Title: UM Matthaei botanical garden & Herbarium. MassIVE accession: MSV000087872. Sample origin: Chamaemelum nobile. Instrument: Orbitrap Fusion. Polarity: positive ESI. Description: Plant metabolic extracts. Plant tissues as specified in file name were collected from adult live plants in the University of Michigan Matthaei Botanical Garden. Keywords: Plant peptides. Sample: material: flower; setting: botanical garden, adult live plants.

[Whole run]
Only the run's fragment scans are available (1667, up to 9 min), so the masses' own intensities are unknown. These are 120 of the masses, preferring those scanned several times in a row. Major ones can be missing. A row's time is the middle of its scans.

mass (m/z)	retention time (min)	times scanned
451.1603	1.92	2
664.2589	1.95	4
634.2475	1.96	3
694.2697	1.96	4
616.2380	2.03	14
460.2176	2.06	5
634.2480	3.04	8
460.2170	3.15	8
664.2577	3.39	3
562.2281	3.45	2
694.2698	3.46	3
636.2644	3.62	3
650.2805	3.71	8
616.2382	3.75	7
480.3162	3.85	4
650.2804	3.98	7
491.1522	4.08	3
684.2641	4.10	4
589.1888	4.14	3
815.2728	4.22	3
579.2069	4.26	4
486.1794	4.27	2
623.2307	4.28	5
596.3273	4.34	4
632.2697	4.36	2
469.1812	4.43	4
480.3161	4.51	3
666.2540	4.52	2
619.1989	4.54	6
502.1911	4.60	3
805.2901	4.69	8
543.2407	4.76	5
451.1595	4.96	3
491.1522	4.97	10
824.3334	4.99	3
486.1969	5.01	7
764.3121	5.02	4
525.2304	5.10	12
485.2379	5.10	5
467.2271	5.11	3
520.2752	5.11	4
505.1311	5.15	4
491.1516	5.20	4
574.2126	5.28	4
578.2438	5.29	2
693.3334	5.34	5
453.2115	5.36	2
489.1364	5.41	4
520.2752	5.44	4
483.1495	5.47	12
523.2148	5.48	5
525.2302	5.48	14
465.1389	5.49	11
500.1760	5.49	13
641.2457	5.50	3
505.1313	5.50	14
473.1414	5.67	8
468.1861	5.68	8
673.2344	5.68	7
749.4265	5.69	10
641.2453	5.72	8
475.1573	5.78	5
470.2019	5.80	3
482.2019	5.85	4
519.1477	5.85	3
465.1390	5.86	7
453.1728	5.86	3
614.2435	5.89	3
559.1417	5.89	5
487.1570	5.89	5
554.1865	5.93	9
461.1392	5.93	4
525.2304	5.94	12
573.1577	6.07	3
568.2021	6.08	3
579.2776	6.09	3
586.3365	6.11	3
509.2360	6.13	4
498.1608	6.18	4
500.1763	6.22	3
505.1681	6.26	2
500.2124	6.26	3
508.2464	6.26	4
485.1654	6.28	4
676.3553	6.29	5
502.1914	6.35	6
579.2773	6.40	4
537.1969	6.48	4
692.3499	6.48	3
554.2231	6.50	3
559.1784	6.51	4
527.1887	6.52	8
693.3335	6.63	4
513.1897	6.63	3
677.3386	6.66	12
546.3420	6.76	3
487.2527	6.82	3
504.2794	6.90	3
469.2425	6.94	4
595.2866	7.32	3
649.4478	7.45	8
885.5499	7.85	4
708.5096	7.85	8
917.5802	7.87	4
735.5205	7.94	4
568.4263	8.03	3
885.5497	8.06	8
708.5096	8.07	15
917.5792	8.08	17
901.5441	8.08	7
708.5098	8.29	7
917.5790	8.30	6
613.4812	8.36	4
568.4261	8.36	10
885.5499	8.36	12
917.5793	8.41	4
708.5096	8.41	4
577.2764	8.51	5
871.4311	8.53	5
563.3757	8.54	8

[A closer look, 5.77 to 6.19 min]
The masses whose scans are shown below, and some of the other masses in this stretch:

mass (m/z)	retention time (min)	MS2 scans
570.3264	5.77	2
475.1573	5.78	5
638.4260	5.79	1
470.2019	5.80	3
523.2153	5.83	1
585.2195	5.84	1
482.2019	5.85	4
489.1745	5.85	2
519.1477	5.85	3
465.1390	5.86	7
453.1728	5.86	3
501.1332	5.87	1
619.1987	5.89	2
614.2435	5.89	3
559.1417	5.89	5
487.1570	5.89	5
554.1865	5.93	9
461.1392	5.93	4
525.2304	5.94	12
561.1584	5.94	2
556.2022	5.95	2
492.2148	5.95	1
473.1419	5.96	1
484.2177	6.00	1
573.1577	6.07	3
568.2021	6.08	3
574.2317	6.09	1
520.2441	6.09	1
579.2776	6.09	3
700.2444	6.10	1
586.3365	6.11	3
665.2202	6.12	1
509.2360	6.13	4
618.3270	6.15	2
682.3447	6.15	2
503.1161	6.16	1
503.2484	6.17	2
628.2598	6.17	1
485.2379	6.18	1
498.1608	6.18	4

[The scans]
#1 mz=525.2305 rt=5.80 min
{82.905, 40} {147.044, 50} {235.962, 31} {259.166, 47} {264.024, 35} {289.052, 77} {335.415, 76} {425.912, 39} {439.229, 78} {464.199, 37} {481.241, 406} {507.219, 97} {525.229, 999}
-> Best ion formula, uncertain: C24H38NaO11+. Confidence 0.71.
Peaks:
  147.044 C9H7O2+
  259.166 C15H24NaO2+
  289.052 C9H14NaO9+
  439.229 C21H36NaO8+ (loss of C3H2O3)
  481.241 C23H38NaO9+ (loss of CO2)
  507.219 C24H36NaO10+ (loss of H2O)
  525.229 C24H38NaO11+ precursor

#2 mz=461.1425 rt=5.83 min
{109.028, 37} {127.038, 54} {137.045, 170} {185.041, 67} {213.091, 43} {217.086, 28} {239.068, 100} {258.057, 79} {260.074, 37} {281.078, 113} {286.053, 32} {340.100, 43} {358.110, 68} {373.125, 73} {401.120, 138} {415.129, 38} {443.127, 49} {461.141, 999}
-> Ion C21H26NaO10+, likely [M+Na]+ of C21H26O10; structure open. Confidence 0.74.
Peaks:
  109.028 C6H5O2+
  127.038 C6H7O3+
  137.045 C4H9O5+
  185.041 C6H10NaO5+
  213.091 C14H13O2+
  217.086 C13H13O3+
  239.068 C13H12NaO3+
  281.078 C15H14NaO4+
  373.125 C18H22NaO7+ (loss of C3H4O3)
  401.120 C19H22NaO8+ (loss of C2H4O2)
  461.141 C21H26NaO10+ precursor

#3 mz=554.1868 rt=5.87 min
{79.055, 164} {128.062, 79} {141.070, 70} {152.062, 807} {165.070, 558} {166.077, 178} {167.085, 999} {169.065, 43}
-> Ion C25H32NO13+, likely [M+NH4]+ of C25H28O13; structure open. This ion alone may not settle the call. Confidence 0.88.
Peaks:
  79.055 C6H7+
  141.070 C11H9+
  152.062 C12H8+•
  165.070 C13H9+
  166.077 C13H10+•
  167.085 C13H11+
  169.065 C12H9O+

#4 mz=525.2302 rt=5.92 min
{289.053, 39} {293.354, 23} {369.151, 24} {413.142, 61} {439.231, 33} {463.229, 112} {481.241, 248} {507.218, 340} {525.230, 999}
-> Ion C24H38NaO11+, likely [M+Na]+ of C24H38O11; structure open. Confidence 0.94.
Peaks:
  289.053 C9H14NaO9+
  369.151 C16H26NaO8+
  413.142 C17H26NaO10+
  439.231 C21H36NaO8+ (loss of C3H2O3)
  463.229 C23H36NaO8+ (loss of CH2O3)
  481.241 C23H38NaO9+ (loss of CO2)
  507.218 C24H36NaO10+ (loss of H2O)
  525.230 C24H38NaO11+ precursor

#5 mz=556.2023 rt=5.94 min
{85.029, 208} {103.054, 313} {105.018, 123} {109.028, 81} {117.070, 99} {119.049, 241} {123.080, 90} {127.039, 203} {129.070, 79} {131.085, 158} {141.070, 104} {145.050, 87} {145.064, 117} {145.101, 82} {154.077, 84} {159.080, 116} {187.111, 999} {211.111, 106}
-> Ion C25H34NO13+, likely [M+NH4]+ of C25H30O13; structure open. Confidence 0.98.
Peaks:
  85.029 C4H5O2+
  103.054 C8H7+
  105.018 C3H5O4+
  109.028 C6H5O2+
  117.070 C9H9+
  119.049 C8H7O+
  123.080 C8H11O+
  127.039 C6H7O3+
  129.070 C10H9+
  131.085 C10H11+
  141.070 C11H9+
  145.050 C6H9O4+
  145.064 C10H9O+
  145.101 C11H13+
  159.080 C11H11O+
  187.111 C13H15O+
  211.111 C15H15O+

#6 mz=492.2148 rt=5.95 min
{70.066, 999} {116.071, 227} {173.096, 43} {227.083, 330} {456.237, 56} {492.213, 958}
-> By mass alone: 116.071 C5H10NO2+, 70.066 C4H8N+.

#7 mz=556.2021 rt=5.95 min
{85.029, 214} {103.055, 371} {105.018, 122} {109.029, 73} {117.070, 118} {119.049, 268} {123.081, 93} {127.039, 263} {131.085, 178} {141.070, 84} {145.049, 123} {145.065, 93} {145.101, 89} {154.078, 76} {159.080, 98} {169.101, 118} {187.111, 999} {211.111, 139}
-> Ion C25H34NO13+, likely [M+NH4]+ of C25H30O13; structure open. Confidence 0.98.
Peaks:
  85.029 C4H5O2+
  103.055 C8H7+
  105.018 C3H5O4+
  109.029 C6H5O2+
  117.070 C9H9+
  119.049 C8H7O+
  123.081 C8H11O+
  127.039 C6H7O3+
  131.085 C10H11+
  141.070 C11H9+
  145.049 C6H9O4+
  145.065 C10H9O+
  145.101 C11H13+
  159.080 C11H11O+
  169.101 C13H13+
  187.111 C13H15O+
  211.111 C15H15O+

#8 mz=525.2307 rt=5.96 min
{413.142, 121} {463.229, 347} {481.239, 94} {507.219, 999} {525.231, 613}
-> Ion C24H38NaO11+, likely [M+Na]+ of C24H38O11; structure open. Confidence 0.91.
Peaks:
  413.142 C17H26NaO10+
  463.229 C23H36NaO8+ (loss of CH2O3)
  481.239 C23H38NaO9+ (loss of CO2)
  507.219 C24H36NaO10+ (loss of H2O)
  525.231 C24H38NaO11+ precursor

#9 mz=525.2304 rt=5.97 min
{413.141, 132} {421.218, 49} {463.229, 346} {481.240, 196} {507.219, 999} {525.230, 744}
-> Ion C24H38NaO11+, likely [M+Na]+ of C24H38O11; structure open. Confidence 0.93.
Peaks:
  413.141 C17H26NaO10+
  463.229 C23H36NaO8+ (loss of CH2O3)
  481.240 C23H38NaO9+ (loss of CO2)
  507.219 C24H36NaO10+ (loss of H2O)
  525.230 C24H38NaO11+ precursor

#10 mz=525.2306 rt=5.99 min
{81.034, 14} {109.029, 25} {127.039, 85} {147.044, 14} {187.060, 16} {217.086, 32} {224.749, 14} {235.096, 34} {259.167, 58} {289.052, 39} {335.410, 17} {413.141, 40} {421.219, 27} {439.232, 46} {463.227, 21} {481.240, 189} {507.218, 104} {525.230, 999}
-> Ion C24H38NaO11+, likely [M+Na]+ of C24H38O11; structure open. Confidence 0.95.
Peaks:
  81.034 C5H5O+
  109.029 C6H5O2+
  127.039 C6H7O3+
  147.044 C9H7O2+
  187.060 C8H11O5+
  217.086 C13H13O3+
  235.096 C13H15O4+
  259.167 C15H24NaO2+
  289.052 C9H14NaO9+
  413.141 C17H26NaO10+
  421.219 C21H34NaO7+
  439.232 C21H36NaO8+ (loss of C3H2O3)
  481.240 C23H38NaO9+ (loss of CO2)
  525.230 C24H38NaO11+ precursor

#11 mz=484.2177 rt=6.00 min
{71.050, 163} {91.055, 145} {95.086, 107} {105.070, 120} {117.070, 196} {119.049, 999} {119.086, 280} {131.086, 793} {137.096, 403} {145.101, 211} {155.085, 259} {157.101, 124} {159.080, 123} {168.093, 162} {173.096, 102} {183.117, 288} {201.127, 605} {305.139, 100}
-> Ion C23H34NO10+, likely [M+NH4]+ of C23H30O10; structure open. This scan alone may not settle the call. Confidence 0.79.
Peaks:
  71.050 C4H7O+
  91.055 C7H7+
  95.086 C7H11+
  105.070 C8H9+
  117.070 C9H9+
  119.049 C8H7O+
  119.086 C9H11+
  131.086 C10H11+
  137.096 C9H13O+
  145.101 C11H13+
  155.085 C12H11+
  157.101 C12H13+
  159.080 C11H11O+
  168.093 C13H12+•
  173.096 C12H13O+
  183.117 C14H15+
  201.127 C14H17O+
  305.139 C17H21O5+

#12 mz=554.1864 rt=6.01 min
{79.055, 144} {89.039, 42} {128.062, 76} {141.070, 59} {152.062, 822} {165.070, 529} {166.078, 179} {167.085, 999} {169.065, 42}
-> Ion C25H32NO13+, likely [M+NH4]+ of C25H28O13; structure open. This ion alone may not settle the call. Confidence 0.88.
Peaks:
  79.055 C6H7+
  89.039 C7H5+
  141.070 C11H9+
  152.062 C12H8+•
  165.070 C13H9+
  166.078 C13H10+•
  167.085 C13H11+
  169.065 C12H9O+

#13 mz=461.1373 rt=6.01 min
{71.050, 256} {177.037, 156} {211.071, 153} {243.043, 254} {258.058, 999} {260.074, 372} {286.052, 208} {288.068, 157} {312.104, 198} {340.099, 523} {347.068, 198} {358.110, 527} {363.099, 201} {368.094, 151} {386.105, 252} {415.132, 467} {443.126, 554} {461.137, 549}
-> Precursor loses H2O to 443.126, CH2O2 to 415.132, C2H5NO2 to 386.105, C8H13NO5 to 258.058. Formula candidates: C22H25N2O7S+ 0.61; C16H26N2NaO12+ 0.10. The first would be C22H24N2O7S as [M+H]+. Under C22H25N2O7S+: fragment formulas: 443.126 C22H23N2O6S+, 415.132 C21H23N2O5S+, 386.105 C20H20NO5S+, 368.094 C20H18NO4S+, 358.110 C19H20NO4S+, 340.099 C19H18NO3S+, 312.104 C18H18NO2S+, 286.052 C15H12NO3S+, 260.074 C14H14NO2S+, 258.058 C14H12NO2S+, 243.043 C9H11N2O4S+, 211.071 C9H11N2O4+, 177.037 C10H9OS+, 71.050 C4H7O+.

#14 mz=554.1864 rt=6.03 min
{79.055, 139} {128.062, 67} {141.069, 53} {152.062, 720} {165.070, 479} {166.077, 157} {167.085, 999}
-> Ion C25H32NO13+, likely [M+NH4]+ of C25H28O13; structure open. This ion alone may not settle the call. Confidence 0.88.
Peaks:
  79.055 C6H7+
  141.069 C11H9+
  152.062 C12H8+•
  165.070 C13H9+
  166.077 C13H10+•
  167.085 C13H11+

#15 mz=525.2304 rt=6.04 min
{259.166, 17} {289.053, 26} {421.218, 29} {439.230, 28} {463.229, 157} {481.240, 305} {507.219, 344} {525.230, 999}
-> Ion C24H38NaO11+, likely [M+Na]+ of C24H38O11; structure open. Confidence 0.95.
Peaks:
  259.166 C15H24NaO2+
  289.053 C9H14NaO9+
  421.218 C21H34NaO7+
  439.230 C21H36NaO8+ (loss of C3H2O3)
  463.229 C23H36NaO8+ (loss of CH2O3)
  481.240 C23H38NaO9+ (loss of CO2)
  507.219 C24H36NaO10+ (loss of H2O)
  525.230 C24H38NaO11+ precursor

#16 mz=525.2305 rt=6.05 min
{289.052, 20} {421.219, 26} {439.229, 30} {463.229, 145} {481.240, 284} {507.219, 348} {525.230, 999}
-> Ion C24H38NaO11+, likely [M+Na]+ of C24H38O11; structure open. Confidence 0.95.
Peaks:
  289.052 C9H14NaO9+
  421.219 C21H34NaO7+
  439.229 C21H36NaO8+ (loss of C3H2O3)
  463.229 C23H36NaO8+ (loss of CH2O3)
  481.240 C23H38NaO9+ (loss of CO2)
  507.219 C24H36NaO10+ (loss of H2O)
  525.230 C24H38NaO11+ precursor

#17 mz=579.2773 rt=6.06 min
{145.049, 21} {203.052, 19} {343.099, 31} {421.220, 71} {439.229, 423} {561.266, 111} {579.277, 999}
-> Ion C28H44NaO11+, likely [M+Na]+ of C28H44O11; structure open. Confidence 0.81. Class: Prenol lipids.
Peaks:
  145.049 C6H9O4+
  203.052 C6H12NaO6+
  343.099 C13H20NaO9+
  439.229 C21H36NaO8+
  561.266 C28H42NaO10+ (loss of H2O)
  579.277 C28H44NaO11+ precursor

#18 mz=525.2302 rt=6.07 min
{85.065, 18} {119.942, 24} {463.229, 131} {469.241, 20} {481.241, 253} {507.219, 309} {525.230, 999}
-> Ion C24H38NaO11+, likely [M+Na]+ of C24H38O11; structure open. Confidence 0.94.
Peaks:
  85.065 C5H9O+
  463.229 C23H36NaO8+ (loss of CH2O3)
  469.241 C22H38NaO9+ (loss of C2O2)
  481.241 C23H38NaO9+ (loss of CO2)
  507.219 C24H36NaO10+ (loss of H2O)
  525.230 C24H38NaO11+ precursor

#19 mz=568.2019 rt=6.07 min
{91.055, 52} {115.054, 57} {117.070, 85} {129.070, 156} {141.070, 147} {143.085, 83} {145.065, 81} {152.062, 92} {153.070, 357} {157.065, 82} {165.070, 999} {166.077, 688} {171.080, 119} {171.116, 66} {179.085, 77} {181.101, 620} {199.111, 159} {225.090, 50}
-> Ion C26H34NO13+, likely [M+NH4]+ of C26H30O13; structure open. Confidence 0.87.
Peaks:
  91.055 C7H7+
  115.054 C9H7+
  117.070 C9H9+
  129.070 C10H9+
  141.070 C11H9+
  143.085 C11H11+
  145.065 C10H9O+
  153.070 C12H9+
  157.065 C11H9O+
  165.070 C13H9+
  166.077 C13H10+•
  171.080 C12H11O+
  171.116 C13H15+
  179.085 C14H11+
  181.101 C14H13+
  199.111 C14H15O+

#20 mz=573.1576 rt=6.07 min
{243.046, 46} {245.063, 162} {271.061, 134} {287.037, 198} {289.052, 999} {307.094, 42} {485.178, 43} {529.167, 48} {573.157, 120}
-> Appears at about the same time as scan 19, and the two masses fit one molecule, C26H30O13, as [M+NH4]+ there and [M+Na]+ here. So this ion is probably C26H30NaO13+.
Peaks:
  245.063 C8H14NaO7+
  271.061 C15H11O5+
  287.037 C9H12NaO9+
  289.052 C9H14NaO9+
  307.094 C17H16NaO4+
  485.178 C24H30NaO9+ (loss of C2O4)
  529.167 C25H30NaO11+ (loss of CO2)
  573.157 C26H30NaO13+ precursor

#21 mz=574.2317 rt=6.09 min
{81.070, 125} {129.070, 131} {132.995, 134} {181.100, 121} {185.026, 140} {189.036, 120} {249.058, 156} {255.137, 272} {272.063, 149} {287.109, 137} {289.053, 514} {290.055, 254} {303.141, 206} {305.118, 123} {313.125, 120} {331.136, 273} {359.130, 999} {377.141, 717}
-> By mass alone: 129.070 C10H9+, 81.070 C6H9+.

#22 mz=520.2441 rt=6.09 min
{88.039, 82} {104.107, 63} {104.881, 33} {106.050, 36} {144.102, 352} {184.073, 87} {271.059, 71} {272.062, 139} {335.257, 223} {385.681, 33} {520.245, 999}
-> Ion C29H34N3O6+, likely [M+H]+ of C29H33N3O6; structure open. Confidence 0.91. Class: Harmala alkaloids. This scan alone may not settle the call.
Peaks:
  88.039 C3H6NO2+
  104.107 C5H14NO+
  106.050 C3H8NO3+
  144.102 C7H14NO2+
  271.059 C13H9N3O4+•
  520.245 C29H34N3O6+ precursor

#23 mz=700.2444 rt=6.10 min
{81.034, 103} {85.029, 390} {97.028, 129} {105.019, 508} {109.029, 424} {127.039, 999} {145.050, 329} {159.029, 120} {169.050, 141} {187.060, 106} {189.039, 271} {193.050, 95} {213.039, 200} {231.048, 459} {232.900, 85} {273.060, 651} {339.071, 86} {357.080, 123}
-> Ion C31H42NO17+, likely [M+NH4]+ of C31H38O17; structure open. Confidence 0.82.
Peaks:
  81.034 C5H5O+
  85.029 C4H5O2+
  97.028 C5H5O2+
  105.019 C3H5O4+
  109.029 C6H5O2+
  127.039 C6H7O3+
  145.050 C6H9O4+
  159.029 C6H7O5+
  169.050 C8H9O4+
  187.060 C8H11O5+
  189.039 C7H9O6+
  193.050 C10H9O4+
  213.039 C9H9O6+
  273.060 C11H13O8+
  339.071 C15H15O9+

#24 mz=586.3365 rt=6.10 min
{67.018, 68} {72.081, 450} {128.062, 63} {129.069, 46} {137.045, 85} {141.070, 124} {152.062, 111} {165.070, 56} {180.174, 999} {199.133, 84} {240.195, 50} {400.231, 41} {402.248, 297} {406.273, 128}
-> Precursor loses C6H12O6 to 406.273. By mass alone: 141.070 C11H9+, 72.081 C4H10N+, 67.018 C4H3O+.

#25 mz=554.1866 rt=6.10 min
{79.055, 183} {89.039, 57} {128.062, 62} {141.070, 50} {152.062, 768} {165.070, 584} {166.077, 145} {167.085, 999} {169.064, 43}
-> Formula C25H28O13 ([M+NH4]+), rings plus double bonds: 12. No structure assigned.
Peaks:
  79.055 C6H7+
  89.039 C7H5+
  141.070 C11H9+
  152.062 C12H8+•
  165.070 C13H9+
  166.077 C13H10+•
  167.085 C13H11+
  169.064 C12H9O+

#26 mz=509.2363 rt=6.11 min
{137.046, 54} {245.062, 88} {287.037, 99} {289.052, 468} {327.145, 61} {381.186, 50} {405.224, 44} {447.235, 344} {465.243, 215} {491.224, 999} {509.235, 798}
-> Ion C24H38NaO10+, likely [M+Na]+ of C24H38O10; structure open. Confidence 0.97.
Peaks:
  245.062 C8H14NaO7+
  287.037 C9H12NaO9+
  289.052 C9H14NaO9+
  327.145 C16H23O7+
  405.224 C21H34NaO6+
  447.235 C23H36NaO7+ (loss of CH2O3)
  491.224 C24H36NaO9+ (loss of H2O)
  509.235 C24H38NaO10+ precursor

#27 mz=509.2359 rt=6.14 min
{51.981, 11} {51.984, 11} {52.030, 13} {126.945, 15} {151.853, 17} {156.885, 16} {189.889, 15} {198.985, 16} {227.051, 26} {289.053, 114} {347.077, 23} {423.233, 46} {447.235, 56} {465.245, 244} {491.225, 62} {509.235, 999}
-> Ion C24H38NaO10+, likely [M+Na]+ of C24H38O10; structure open. Confidence 0.95.
Peaks:
  198.985 C5H4NaO7+
  289.053 C9H14NaO9+
  447.235 C23H36NaO7+ (loss of CH2O3)
  465.245 C23H38NaO8+ (loss of CO2)
  491.225 C24H36NaO9+ (loss of H2O)
  509.235 C24H38NaO10+ precursor

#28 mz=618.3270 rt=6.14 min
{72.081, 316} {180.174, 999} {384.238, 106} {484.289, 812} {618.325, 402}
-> Formula candidates: C33H48NO10+ 0.54. Under C33H48NO10+: fragment formulas: 484.289 C25H42NO8+, 384.238 C20H34NO6+, 180.174 C12H22N+.

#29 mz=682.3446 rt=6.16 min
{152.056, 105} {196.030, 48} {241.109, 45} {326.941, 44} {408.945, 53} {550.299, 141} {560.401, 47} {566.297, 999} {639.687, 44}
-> Best ion formula, uncertain: C32H53NNaO13+. This ion alone may not settle the call. Confidence 0.55.
Peaks:
  152.056 C4H10NO5+
  550.299 C27H45NNaO9+

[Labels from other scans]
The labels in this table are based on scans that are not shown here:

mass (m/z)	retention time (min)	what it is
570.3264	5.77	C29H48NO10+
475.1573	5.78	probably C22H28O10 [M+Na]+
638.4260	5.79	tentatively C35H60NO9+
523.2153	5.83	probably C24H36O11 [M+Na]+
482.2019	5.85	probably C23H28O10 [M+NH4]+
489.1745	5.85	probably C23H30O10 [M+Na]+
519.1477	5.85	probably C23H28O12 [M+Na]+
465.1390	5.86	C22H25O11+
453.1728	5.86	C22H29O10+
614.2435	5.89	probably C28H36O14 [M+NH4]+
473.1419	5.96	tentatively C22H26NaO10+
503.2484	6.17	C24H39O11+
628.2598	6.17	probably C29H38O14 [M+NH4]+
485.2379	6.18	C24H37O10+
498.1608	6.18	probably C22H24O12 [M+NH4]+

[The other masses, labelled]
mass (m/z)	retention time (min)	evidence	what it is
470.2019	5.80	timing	probably [M+NH4]+ of the molecule that gives 475.1573 (C22H28O10)
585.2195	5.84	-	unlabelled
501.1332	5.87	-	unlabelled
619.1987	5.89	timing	probably [M+Na]+ of the molecule that gives 614.2435 (C28H36O14)
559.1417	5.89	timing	probably [M+Na]+ of the molecule that gives 554.1865 (C25H28O13)
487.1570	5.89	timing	probably [M+Na]+ of the molecule that gives 482.2019 (C23H28O10)
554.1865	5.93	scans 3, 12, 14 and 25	probably C25H28O13 [M+NH4]+
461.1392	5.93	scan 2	probably C21H26O10 [M+Na]+
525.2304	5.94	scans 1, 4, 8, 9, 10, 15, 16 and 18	probably C24H38O11 [M+Na]+
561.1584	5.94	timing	probably [M+Na]+ of the molecule that gives 556.2022 (C25H30O13)
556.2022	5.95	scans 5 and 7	probably C25H30O13 [M+NH4]+
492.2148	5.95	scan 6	unlabelled
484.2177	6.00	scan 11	probably C23H30O10 [M+NH4]+
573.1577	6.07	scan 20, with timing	probably [M+Na]+ of the molecule that gives 568.2021 (C26H30O13)
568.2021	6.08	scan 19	probably C26H30O13 [M+NH4]+
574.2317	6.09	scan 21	unlabelled
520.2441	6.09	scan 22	probably C29H33N3O6 [M+H]+
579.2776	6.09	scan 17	probably C28H44O11 [M+Na]+
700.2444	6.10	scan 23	probably C31H38O17 [M+NH4]+
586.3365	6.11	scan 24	unlabelled
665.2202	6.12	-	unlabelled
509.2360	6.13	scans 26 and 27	probably C24H38O10 [M+Na]+
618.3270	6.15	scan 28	unlabelled
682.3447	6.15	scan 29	tentatively C32H53NNaO13+
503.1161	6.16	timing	probably [M+Na]+ of the molecule that gives 498.1608 (C22H24O12)

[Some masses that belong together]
- At 5.78 min, 2 masses probably come from one molecule, C22H28O10: 475.1573 [M+Na]+ and 470.2019 [M+NH4]+.
- At 5.85 min, 2 masses probably come from one molecule, C23H28O10: 482.2019 [M+NH4]+ and 487.1570 [M+Na]+.
- At 5.89 min, 2 masses probably come from one molecule, C28H36O14: 614.2435 [M+NH4]+ and 619.1987 [M+Na]+.
- At 5.93 min, 2 masses probably come from one molecule, C25H28O13: 554.1865 [M+NH4]+ and 559.1417 [M+Na]+.
- At 5.95 min, 2 masses probably come from one molecule, C25H30O13: 556.2022 [M+NH4]+ and 561.1584 [M+Na]+.
- At 6.08 min, 2 masses probably come from one molecule, C26H30O13: 568.2021 [M+NH4]+ and 573.1577 [M+Na]+.
- At 6.18 min, 2 masses probably come from one molecule, C22H24O12: 498.1608 [M+NH4]+ and 503.1161 [M+Na]+.